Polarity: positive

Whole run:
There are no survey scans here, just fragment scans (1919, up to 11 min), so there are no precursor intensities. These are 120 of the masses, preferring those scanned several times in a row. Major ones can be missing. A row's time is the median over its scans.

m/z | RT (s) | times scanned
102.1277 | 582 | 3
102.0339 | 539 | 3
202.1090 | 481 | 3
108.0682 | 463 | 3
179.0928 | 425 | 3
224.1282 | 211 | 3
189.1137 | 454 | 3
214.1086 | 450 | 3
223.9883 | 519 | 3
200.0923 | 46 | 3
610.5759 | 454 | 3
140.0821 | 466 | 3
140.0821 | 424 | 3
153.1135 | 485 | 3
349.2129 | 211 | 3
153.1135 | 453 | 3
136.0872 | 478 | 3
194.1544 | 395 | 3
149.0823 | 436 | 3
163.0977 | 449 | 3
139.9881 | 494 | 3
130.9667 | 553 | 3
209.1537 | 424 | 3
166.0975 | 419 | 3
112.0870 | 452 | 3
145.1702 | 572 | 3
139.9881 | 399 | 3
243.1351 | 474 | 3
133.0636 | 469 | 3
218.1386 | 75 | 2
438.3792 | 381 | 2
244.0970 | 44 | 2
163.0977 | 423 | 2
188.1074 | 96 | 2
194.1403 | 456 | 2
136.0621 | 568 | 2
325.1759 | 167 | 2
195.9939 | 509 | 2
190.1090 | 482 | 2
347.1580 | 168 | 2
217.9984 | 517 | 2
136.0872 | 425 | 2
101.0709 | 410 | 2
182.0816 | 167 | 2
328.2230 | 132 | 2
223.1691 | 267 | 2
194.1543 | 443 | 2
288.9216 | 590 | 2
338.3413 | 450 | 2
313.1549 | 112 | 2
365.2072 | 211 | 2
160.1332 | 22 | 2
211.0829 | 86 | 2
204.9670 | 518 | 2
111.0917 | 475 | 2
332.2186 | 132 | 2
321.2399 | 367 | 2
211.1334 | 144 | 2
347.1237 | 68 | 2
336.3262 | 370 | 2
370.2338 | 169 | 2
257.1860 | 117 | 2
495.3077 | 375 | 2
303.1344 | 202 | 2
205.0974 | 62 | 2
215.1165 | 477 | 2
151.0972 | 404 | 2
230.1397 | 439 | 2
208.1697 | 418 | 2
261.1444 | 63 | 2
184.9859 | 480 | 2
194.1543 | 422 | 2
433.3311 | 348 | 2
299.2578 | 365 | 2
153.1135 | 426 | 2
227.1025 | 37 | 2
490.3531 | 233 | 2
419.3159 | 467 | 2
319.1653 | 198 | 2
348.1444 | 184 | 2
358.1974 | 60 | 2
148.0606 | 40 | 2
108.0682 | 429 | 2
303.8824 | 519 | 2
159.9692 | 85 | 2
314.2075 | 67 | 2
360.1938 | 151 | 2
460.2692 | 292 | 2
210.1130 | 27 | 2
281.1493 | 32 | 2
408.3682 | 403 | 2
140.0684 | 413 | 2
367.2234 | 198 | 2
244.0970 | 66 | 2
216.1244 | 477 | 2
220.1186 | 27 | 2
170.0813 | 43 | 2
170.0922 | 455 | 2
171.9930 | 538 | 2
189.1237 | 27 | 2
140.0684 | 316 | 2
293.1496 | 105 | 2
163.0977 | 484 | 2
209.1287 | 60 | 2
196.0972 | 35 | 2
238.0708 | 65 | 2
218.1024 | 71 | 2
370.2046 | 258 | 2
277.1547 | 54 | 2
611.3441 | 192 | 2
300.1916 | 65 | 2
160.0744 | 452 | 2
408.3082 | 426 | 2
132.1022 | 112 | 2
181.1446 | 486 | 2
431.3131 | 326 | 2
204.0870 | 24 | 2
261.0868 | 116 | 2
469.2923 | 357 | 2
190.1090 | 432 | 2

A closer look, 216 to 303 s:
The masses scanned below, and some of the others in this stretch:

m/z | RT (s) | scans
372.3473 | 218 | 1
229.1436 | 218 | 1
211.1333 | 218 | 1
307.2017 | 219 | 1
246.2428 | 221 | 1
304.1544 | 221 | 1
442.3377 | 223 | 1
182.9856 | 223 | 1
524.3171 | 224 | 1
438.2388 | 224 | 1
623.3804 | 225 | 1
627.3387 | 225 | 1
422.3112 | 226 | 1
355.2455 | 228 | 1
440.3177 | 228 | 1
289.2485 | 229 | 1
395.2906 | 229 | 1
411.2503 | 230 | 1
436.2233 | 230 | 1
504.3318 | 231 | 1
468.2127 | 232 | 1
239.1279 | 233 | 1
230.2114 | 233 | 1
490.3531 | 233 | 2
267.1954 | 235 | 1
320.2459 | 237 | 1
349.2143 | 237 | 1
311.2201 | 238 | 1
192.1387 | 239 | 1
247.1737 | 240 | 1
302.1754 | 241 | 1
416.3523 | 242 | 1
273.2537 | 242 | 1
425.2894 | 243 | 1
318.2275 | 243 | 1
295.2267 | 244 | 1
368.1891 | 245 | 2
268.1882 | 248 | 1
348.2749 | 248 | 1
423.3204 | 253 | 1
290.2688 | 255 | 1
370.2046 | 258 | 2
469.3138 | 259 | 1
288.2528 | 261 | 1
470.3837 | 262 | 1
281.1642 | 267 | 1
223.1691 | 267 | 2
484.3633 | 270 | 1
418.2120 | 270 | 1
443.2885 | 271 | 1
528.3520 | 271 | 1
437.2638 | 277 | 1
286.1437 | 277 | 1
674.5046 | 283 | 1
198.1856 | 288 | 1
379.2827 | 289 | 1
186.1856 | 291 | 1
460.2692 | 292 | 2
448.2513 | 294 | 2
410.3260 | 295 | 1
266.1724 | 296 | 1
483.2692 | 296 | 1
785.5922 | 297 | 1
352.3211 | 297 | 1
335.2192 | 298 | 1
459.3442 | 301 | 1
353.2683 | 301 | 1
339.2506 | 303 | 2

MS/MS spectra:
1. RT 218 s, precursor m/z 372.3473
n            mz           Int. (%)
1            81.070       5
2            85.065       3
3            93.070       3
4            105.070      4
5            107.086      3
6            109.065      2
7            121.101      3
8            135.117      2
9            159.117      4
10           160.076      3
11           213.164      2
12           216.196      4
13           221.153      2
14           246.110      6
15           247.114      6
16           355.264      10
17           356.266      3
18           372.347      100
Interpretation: Ion formula probably C22H46NO3+. This spectrum alone may not be enough to confirm it. Estimated probability 0.62.
Fragment ions: 372.347 precursor | 216.196 C12H26NO2+ | 159.117 C12H15+ | 135.117 C10H15+ | 121.101 C9H13+ | 109.065 C7H9O+ | 107.086 C8H11+ | 105.070 C8H9+ | 93.070 C7H9+ | 85.065 C5H9O+ | 81.070 C6H9+

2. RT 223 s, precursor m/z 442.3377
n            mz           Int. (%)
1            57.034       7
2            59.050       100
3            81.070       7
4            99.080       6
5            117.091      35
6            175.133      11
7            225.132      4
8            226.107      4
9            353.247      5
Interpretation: Likely PPG (7), CC(O)COC(C)COC(C)COC(C)COC(C)COC(C)COC(C)CO (C21H44O8, [M+NH4]+). Estimated probability 0.82. Likely class: Organooxygen compounds.
Structure candidates for C21H44O8 [M+NH4]+, most likely first: PPG (7), CC(O)COC(C)COC(C)COC(C)COC(C)COC(C)COC(C)CO: 82% | CC(O)COCC(C)OCC(C)OCC(C)OCC(C)OCC(C)OCC(C)O: 3% | other: 15%
Fragment ions: 175.133 C9H19O3+ | 117.091 C6H13O2+ | 99.080 C6H11O+ | 81.070 C6H9+ | 59.050 C3H7O+ | 57.034 C3H5O+

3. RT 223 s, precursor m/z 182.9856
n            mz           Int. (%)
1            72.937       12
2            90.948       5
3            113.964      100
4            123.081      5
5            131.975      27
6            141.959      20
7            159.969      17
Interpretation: Reads as inorganic or metal-containing ion. Estimated probability 0.80.

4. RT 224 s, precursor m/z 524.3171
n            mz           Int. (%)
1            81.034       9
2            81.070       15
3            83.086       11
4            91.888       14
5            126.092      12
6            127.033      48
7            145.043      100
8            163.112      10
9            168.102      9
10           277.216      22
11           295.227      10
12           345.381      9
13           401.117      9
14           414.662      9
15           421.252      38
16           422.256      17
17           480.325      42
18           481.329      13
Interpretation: Fragments with one fitting formula: 126.092 C7H12NO+, 83.086 C6H11+, 81.070 C6H9+, 81.034 C5H5O+.

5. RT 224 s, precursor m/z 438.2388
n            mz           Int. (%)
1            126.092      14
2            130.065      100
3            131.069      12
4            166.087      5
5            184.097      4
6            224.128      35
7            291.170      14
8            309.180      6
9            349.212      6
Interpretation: C25H32N3O4+; most likely C25H31N3O4 as [M+H]+. No structure assigned. Estimated probability 0.72.
Fragment ions: 349.212 C19H29N2O4+ (loss of C6H3N) | 309.180 C16H25N2O4+ | 291.170 C16H23N2O3+ | 224.128 C12H18NO3+ | 184.097 C9H14NO3+ | 166.087 C9H12NO2+ | 130.065 C9H8N+ | 126.092 C7H12NO+

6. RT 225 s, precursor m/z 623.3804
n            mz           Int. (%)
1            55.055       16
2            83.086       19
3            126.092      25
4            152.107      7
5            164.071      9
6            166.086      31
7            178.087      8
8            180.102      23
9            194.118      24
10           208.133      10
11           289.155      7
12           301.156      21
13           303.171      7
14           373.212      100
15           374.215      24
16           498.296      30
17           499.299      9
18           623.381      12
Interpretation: Ion formula probably C35H51N4O6+. Estimated probability 0.70.
Fragment ions: 623.381 precursor | 498.296 C28H40N3O5+ | 373.212 C21H29N2O4+ | 303.171 C17H23N2O3+ | 301.156 C17H21N2O3+ | 289.155 C16H21N2O3+ | 208.133 C12H18NO2+ | 194.118 C11H16NO2+ | 180.102 C10H14NO2+ | 178.087 C10H12NO2+ | 166.086 C9H12NO2+ | 164.071 C9H10NO2+ | 152.107 C9H14NO+ | 126.092 C7H12NO+ | 83.086 C6H11+ | 55.055 C4H7+

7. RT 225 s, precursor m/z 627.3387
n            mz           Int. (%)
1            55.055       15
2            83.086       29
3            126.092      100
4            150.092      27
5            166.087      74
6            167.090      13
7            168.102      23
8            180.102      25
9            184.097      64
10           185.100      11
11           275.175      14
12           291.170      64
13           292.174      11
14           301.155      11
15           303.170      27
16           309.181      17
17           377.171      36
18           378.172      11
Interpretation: C33H47N4O8+; most likely C33H46N4O8 as [M+H]+. No structure assigned. Estimated probability 0.79. Likely class: Tetrapyrroles and derivatives.
Fragment ions: 377.171 C19H25N2O6+ | 309.181 C16H25N2O4+ | 303.170 C17H23N2O3+ | 301.155 C17H21N2O3+ | 291.170 C16H23N2O3+ | 275.175 C16H23N2O2+ | 184.097 C9H14NO3+ | 180.102 C10H14NO2+ | 168.102 C9H14NO2+ | 166.087 C9H12NO2+ | 150.092 C9H12NO+ | 126.092 C7H12NO+ | 83.086 C6H11+ | 55.055 C4H7+

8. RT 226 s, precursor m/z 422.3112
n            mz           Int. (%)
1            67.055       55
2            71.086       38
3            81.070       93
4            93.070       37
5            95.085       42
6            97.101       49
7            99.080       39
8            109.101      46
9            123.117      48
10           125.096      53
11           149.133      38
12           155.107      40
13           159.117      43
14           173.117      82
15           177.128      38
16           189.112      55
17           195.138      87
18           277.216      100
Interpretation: Probably MG 18:1;O3, C21H40O7, as [M+NH4]+. Estimated probability 0.84.
Fragment ions: 277.216 C18H29O2+ | 195.138 C12H19O2+ | 189.112 C9H17O4+ | 177.128 C12H17O+ | 173.117 C9H17O3+ | 159.117 C12H15+ | 155.107 C9H15O2+ | 149.133 C11H17+ | 125.096 C8H13O+ | 123.117 C9H15+ | 109.101 C8H13+ | 99.080 C6H11O+ | 97.101 C7H13+ | 95.085 C7H11+ | 93.070 C7H9+ | 81.070 C6H9+ | 71.086 C5H11+ | 67.055 C5H7+

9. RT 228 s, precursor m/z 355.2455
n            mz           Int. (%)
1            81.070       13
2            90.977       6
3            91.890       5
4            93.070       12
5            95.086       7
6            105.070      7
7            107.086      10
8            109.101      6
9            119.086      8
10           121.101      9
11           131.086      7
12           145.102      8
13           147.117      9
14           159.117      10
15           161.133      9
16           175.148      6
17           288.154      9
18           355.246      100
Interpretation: Fragments with one fitting formula: 161.133 C12H17+, 159.117 C12H15+, 147.117 C11H15+, 145.102 C11H13+, 131.086 C10H11+, 121.101 C9H13+, 119.086 C9H11+, 109.101 C8H13+, 107.086 C8H11+, 105.070 C8H9+, 95.086 C7H11+, 93.070 C7H9+, 81.070 C6H9+.

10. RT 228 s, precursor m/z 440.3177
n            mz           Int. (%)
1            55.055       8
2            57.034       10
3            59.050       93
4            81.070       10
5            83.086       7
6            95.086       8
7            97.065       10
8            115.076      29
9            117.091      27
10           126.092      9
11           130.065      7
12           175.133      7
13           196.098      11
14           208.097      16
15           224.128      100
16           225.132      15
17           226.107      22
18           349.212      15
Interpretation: Fragments with one fitting formula: 130.065 C9H8N+, 126.092 C7H12NO+, 117.091 C6H13O2+, 115.076 C6H11O2+, 97.065 C6H9O+, 95.086 C7H11+, 83.086 C6H11+, 81.070 C6H9+, 59.050 C3H7O+, 57.034 C3H5O+, 55.055 C4H7+. Tentative formulas, best first: C28H42NO3+, score 0.14.

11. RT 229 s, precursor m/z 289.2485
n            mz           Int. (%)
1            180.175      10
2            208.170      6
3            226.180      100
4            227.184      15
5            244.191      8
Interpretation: Ion formula probably C15H33N2O3+. Estimated probability 0.61.
Fragment ions: 244.191 C13H26NO3+ (loss of C2H7N) | 226.180 C13H24NO2+ | 208.170 C13H22NO+ | 180.175 C12H22N+

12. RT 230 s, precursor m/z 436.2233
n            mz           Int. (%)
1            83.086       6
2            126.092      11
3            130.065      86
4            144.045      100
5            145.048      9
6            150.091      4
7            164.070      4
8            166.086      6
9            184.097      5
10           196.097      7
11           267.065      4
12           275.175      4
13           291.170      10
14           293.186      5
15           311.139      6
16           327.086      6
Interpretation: Ion formula probably C25H30N3O4+. Estimated probability 0.51.
Fragment ions: 311.139 C18H19N2O3+ | 293.186 C16H25N2O3+ | 291.170 C16H23N2O3+ | 275.175 C16H23N2O2+ | 267.065 C16H11O4+ | 196.097 C10H14NO3+ | 184.097 C9H14NO3+ | 166.086 C9H12NO2+ | 164.070 C9H10NO2+ | 150.091 C9H12NO+ | 144.045 C9H6NO+ | 130.065 C9H8N+ | 126.092 C7H12NO+ | 83.086 C6H11+

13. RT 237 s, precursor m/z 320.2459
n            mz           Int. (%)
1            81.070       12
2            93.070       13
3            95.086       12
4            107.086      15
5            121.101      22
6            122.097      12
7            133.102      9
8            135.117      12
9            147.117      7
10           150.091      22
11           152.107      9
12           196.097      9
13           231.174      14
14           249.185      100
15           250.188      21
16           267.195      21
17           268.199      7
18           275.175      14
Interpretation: Fragments with one fitting formula: 107.086 C8H11+, 95.086 C7H11+, 93.070 C7H9+, 81.070 C6H9+.

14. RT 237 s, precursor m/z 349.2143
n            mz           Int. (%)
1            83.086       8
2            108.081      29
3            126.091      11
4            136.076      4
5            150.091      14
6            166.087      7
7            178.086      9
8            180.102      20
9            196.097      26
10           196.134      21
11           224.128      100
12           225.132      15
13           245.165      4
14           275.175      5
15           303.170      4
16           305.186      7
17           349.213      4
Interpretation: Fragments with one fitting formula: 150.091 C9H12NO+, 126.091 C7H12NO+, 108.081 C7H10N+, 83.086 C6H11+.

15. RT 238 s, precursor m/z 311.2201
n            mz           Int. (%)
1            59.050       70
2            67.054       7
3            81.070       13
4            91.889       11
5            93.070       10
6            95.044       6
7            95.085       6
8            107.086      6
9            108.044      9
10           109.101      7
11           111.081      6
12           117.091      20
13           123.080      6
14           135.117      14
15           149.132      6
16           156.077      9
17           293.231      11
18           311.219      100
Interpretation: Fragments with one fitting formula: 156.077 C6H10N3O2+, 149.132 C11H17+, 123.080 C8H11O+, 117.091 C6H13O2+, 111.081 C7H11O+, 109.101 C8H13+, 108.044 C6H6NO+, 107.086 C8H11+, 95.085 C7H11+, 93.070 C7H9+, 81.070 C6H9+, 67.054 C5H7+, 59.050 C3H7O+.

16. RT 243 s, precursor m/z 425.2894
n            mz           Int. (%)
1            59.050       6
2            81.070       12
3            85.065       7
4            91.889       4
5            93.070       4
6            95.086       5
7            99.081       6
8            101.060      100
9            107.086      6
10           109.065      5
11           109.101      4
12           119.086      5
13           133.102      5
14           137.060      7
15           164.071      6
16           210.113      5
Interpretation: Tentative formulas, best first: C24H41O6+, score 0.67. Assuming C24H41O6+: fragments: 137.060 C8H9O2+, 133.102 C10H13+, 119.086 C9H11+, 109.101 C8H13+, 109.065 C7H9O+, 107.086 C8H11+, 101.060 C5H9O2+, 99.081 C6H11O+, 95.086 C7H11+, 93.070 C7H9+, 85.065 C5H9O+, 81.070 C6H9+, 59.050 C3H7O+.

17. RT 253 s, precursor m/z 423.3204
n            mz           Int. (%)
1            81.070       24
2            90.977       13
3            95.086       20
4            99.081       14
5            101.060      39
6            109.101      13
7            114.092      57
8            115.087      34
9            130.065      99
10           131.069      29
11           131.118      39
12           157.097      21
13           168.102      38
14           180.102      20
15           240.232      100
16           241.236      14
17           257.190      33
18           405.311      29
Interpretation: C24H43N2O4+; most likely C24H42N2O4 as [M+H]+. No structure assigned. This scan alone may not settle the call. Estimated probability 0.76.
Fragment ions: 405.311 C24H41N2O3+ (loss of H2O) | 240.232 C15H30NO+ | 180.102 C10H14NO2+ | 168.102 C9H14NO2+ | 157.097 C7H13N2O2+ | 131.118 C6H15N2O+ | 130.065 C9H8N+ | 115.087 C5H11N2O+ | 114.092 C6H12NO+ | 109.101 C8H13+ | 101.060 C5H9O2+ | 99.081 C6H11O+ | 95.086 C7H11+ | 81.070 C6H9+

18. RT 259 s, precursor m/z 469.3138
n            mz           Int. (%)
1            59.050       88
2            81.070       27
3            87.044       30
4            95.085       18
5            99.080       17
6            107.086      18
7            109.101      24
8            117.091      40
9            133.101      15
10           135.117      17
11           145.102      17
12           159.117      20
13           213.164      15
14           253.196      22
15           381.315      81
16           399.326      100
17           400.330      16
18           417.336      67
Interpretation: Fragments with one fitting formula: 159.117 C12H15+, 145.102 C11H13+, 135.117 C10H15+, 133.101 C10H13+, 117.091 C6H13O2+, 109.101 C8H13+, 107.086 C8H11+, 99.080 C6H11O+, 95.085 C7H11+, 87.044 C4H7O2+, 81.070 C6H9+, 59.050 C3H7O+.

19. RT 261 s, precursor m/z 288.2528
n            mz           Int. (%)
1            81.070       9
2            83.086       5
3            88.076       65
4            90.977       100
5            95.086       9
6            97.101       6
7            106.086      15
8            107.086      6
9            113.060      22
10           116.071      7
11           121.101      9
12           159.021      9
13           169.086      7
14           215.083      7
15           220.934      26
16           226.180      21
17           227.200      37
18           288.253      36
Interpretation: C16H34NO3+; most likely C16H33NO3 as [M+H]+. No structure assigned. Estimated probability 0.72.
Fragment ions: 288.253 precursor | 227.200 C14H27O2+ (loss of C2H7NO) | 226.180 C13H24NO2+ | 121.101 C9H13+ | 116.071 C5H10NO2+ | 113.060 C6H9O2+ | 107.086 C8H11+ | 106.086 C4H12NO2+ | 97.101 C7H13+ | 95.086 C7H11+ | 88.076 C4H10NO+ | 83.086 C6H11+ | 81.070 C6H9+

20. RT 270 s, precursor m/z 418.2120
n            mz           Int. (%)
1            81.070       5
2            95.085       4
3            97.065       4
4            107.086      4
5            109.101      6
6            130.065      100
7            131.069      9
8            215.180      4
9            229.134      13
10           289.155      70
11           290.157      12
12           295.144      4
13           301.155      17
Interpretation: C25H28N3O3+; most likely C25H27N3O3 as [M+H]+. No structure assigned. Estimated probability 0.87.
Fragment ions: 301.155 C17H21N2O3+ | 295.144 C18H19N2O2+ | 289.155 C16H21N2O3+ | 229.134 C14H17N2O+ | 215.180 C16H23+ | 130.065 C9H8N+ | 109.101 C8H13+ | 107.086 C8H11+ | 97.065 C6H9O+ | 95.085 C7H11+ | 81.070 C6H9+

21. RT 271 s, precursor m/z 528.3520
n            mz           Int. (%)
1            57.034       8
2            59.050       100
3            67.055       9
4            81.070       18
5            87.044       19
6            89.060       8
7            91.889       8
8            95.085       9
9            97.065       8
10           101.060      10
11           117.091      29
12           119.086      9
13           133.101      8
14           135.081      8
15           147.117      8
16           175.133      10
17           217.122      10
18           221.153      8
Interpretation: Ion formula probably C28H50NO8+. Estimated probability 0.57.
Fragment ions: 221.153 C14H21O2+ | 217.122 C14H17O2+ | 175.133 C9H19O3+ | 147.117 C11H15+ | 135.081 C9H11O+ | 133.101 C10H13+ | 119.086 C9H11+ | 117.091 C6H13O2+ | 101.060 C5H9O2+ | 97.065 C6H9O+ | 95.085 C7H11+ | 87.044 C4H7O2+ | 81.070 C6H9+ | 67.055 C5H7+ | 59.050 C3H7O+ | 57.034 C3H5O+

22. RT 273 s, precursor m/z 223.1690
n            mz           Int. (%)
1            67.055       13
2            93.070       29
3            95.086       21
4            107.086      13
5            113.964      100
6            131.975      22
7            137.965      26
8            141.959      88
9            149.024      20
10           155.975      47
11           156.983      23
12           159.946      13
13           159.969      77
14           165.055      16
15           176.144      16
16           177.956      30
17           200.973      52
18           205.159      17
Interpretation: Ion formula probably C14H23O2+. Much of the strong signal is not assigned to this ion.

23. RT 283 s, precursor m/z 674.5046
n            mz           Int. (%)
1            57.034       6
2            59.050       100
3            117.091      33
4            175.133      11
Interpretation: Best structure, with high confidence: PPG (11), CC(O)COC(C)COC(C)COC(C)COC(C)COC(C)COC(C)COC(C)COC(C)COC(C)COC(C)CO (C33H68O12, [M+NH4]+). Estimated probability 0.94. Likely class: Organooxygen compounds.
Structure candidates for C33H68O12 [M+NH4]+, most likely first: PPG (11), CC(O)COC(C)COC(C)COC(C)COC(C)COC(C)COC(C)COC(C)COC(C)COC(C)COC(C)CO: 94% | other: 6%
Fragment ions: 175.133 C9H19O3+ | 117.091 C6H13O2+ | 59.050 C3H7O+ | 57.034 C3H5O+

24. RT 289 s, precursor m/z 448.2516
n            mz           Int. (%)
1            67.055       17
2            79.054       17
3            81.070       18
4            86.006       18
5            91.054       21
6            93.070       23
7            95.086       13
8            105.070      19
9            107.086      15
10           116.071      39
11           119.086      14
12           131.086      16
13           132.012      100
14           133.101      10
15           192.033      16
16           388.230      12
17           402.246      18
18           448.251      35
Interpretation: Level 4: C25H37NO4S | [M+H]+.
Fragment ions: 448.251 precursor | 402.246 C24H36NO2S+ (loss of CH2O2) | 388.230 C23H34NO2S+ (loss of C2H4O2) | 192.033 C6H10NO4S+ | 133.101 C10H13+ | 132.012 C4H6NO2S+ | 131.086 C10H11+ | 119.086 C9H11+ | 116.071 C5H10NO2+ | 107.086 C8H11+ | 105.070 C8H9+ | 95.086 C7H11+ | 93.070 C7H9+ | 91.054 C7H7+ | 86.006 C3H4NS+ | 81.070 C6H9+ | 79.054 C6H7+ | 67.055 C5H7+

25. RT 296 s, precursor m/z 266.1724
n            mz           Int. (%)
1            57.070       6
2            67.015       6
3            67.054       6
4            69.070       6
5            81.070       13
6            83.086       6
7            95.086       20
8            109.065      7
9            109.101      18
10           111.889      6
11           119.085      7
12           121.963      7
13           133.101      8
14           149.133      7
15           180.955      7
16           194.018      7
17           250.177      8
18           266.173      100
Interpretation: Ion formula C13H25NNaO3+; adduct and structure open. This ion alone may not settle the call. Estimated probability 0.92.
Fragment ions: 266.173 precursor | 149.133 C11H17+ | 133.101 C10H13+ | 119.085 C9H11+ | 109.101 C8H13+ | 109.065 C7H9O+ | 95.086 C7H11+ | 83.086 C6H11+ | 81.070 C6H9+ | 69.070 C5H9+ | 67.054 C5H7+ | 67.015 C2H4NaO+ | 57.070 C4H9+

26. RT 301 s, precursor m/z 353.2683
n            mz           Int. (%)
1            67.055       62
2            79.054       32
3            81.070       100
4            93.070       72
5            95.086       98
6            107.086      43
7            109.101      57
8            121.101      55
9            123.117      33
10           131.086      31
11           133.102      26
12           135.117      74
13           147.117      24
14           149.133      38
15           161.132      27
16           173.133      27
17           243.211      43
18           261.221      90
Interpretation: [M+H]+ of MG 18:3, C21H36O4. Estimated probability 0.93.
Fragment ions: 261.221 C18H29O+ (loss of C3H8O3) | 243.211 C18H27+ | 173.133 C13H17+ | 161.132 C12H17+ | 149.133 C11H17+ | 147.117 C11H15+ | 135.117 C10H15+ | 133.102 C10H13+ | 131.086 C10H11+ | 123.117 C9H15+ | 121.101 C9H13+ | 109.101 C8H13+ | 107.086 C8H11+ | 95.086 C7H11+ | 93.070 C7H9+ | 81.070 C6H9+ | 79.054 C6H7+ | 67.055 C5H7+

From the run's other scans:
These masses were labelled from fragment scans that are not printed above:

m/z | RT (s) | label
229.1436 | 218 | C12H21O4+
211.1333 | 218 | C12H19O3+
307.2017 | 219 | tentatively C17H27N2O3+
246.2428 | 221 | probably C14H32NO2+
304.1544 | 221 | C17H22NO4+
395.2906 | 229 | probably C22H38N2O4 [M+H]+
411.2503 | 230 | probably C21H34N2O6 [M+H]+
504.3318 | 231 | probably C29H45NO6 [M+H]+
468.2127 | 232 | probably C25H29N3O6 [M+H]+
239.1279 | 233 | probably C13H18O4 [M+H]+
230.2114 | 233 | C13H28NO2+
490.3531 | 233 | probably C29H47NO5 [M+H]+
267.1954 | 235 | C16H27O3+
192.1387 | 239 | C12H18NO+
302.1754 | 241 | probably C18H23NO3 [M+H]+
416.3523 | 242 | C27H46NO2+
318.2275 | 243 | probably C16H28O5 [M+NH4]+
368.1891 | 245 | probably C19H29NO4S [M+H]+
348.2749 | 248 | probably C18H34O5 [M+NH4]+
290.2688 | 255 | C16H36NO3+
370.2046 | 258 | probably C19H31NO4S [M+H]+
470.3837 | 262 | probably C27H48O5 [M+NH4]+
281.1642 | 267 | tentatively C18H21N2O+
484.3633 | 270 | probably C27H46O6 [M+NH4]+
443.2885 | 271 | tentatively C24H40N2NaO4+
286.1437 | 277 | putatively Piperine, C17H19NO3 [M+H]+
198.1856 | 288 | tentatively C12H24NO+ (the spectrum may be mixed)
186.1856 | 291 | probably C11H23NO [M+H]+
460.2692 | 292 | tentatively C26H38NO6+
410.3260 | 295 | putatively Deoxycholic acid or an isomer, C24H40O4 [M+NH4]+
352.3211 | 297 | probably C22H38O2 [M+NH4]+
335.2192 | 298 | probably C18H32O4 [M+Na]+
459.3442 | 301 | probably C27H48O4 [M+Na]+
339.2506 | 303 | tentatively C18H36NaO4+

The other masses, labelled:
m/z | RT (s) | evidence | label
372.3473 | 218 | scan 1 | tentatively C22H46NO3+
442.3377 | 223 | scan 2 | likely PPG (7), C21H44O8 [M+NH4]+, usually a lab contaminant
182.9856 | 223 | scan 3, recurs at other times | probably an inorganic or metal-containing ion (perhaps background, or a peak's tail)
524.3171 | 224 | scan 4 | no label
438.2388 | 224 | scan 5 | probably C25H31N3O4 [M+H]+
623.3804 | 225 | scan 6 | tentatively C35H51N4O6+
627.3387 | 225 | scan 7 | probably C33H46N4O8 [M+H]+
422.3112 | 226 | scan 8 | likely MG 18:1;O3, C21H40O7 [M+NH4]+
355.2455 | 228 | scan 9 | no label
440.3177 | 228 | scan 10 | no label
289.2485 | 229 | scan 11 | tentatively C15H33N2O3+
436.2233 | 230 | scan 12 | tentatively C25H30N3O4+
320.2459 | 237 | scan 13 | no label
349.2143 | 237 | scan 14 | no label
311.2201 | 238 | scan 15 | no label
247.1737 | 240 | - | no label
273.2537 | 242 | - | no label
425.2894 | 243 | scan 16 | no label
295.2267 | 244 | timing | probably [M+H-2H2O]+ of the molecule that gives 348.2749 (C18H34O5)
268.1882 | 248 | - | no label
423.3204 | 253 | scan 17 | probably C24H42N2O4 [M+H]+
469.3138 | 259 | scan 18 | no label
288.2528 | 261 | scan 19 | probably C16H33NO3 [M+H]+
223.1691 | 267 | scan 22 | tentatively C14H23O2+ (the spectrum may be mixed)
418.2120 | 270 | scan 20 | probably C25H27N3O3 [M+H]+
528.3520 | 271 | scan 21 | tentatively C28H50NO8+
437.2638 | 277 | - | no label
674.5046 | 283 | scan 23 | PPG (11), C33H68O12 [M+NH4]+, usually a lab contaminant
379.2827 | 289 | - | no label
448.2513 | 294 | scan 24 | probably C25H37NO4S [M+H]+
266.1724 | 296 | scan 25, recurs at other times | probably C13H25NNaO3+ (perhaps background, or a peak's tail)
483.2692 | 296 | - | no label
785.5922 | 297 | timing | probably [2M+H]+ of the molecule that gives 410.3260 (putatively Deoxycholic acid or an isomer)
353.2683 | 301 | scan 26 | MG 18:3, C21H36O4 [M+H]+

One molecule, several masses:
- At 248 s, 2 masses probably come from one molecule, C18H34O5: 348.2749 [M+NH4]+ and 295.2267 [M+H-2H2O]+.
- At 295 s, 2 masses probably come from one molecule, putatively Deoxycholic acid or an isomer (C24H40O4): 410.3260 [M+NH4]+ and 785.5922 [2M+H]+.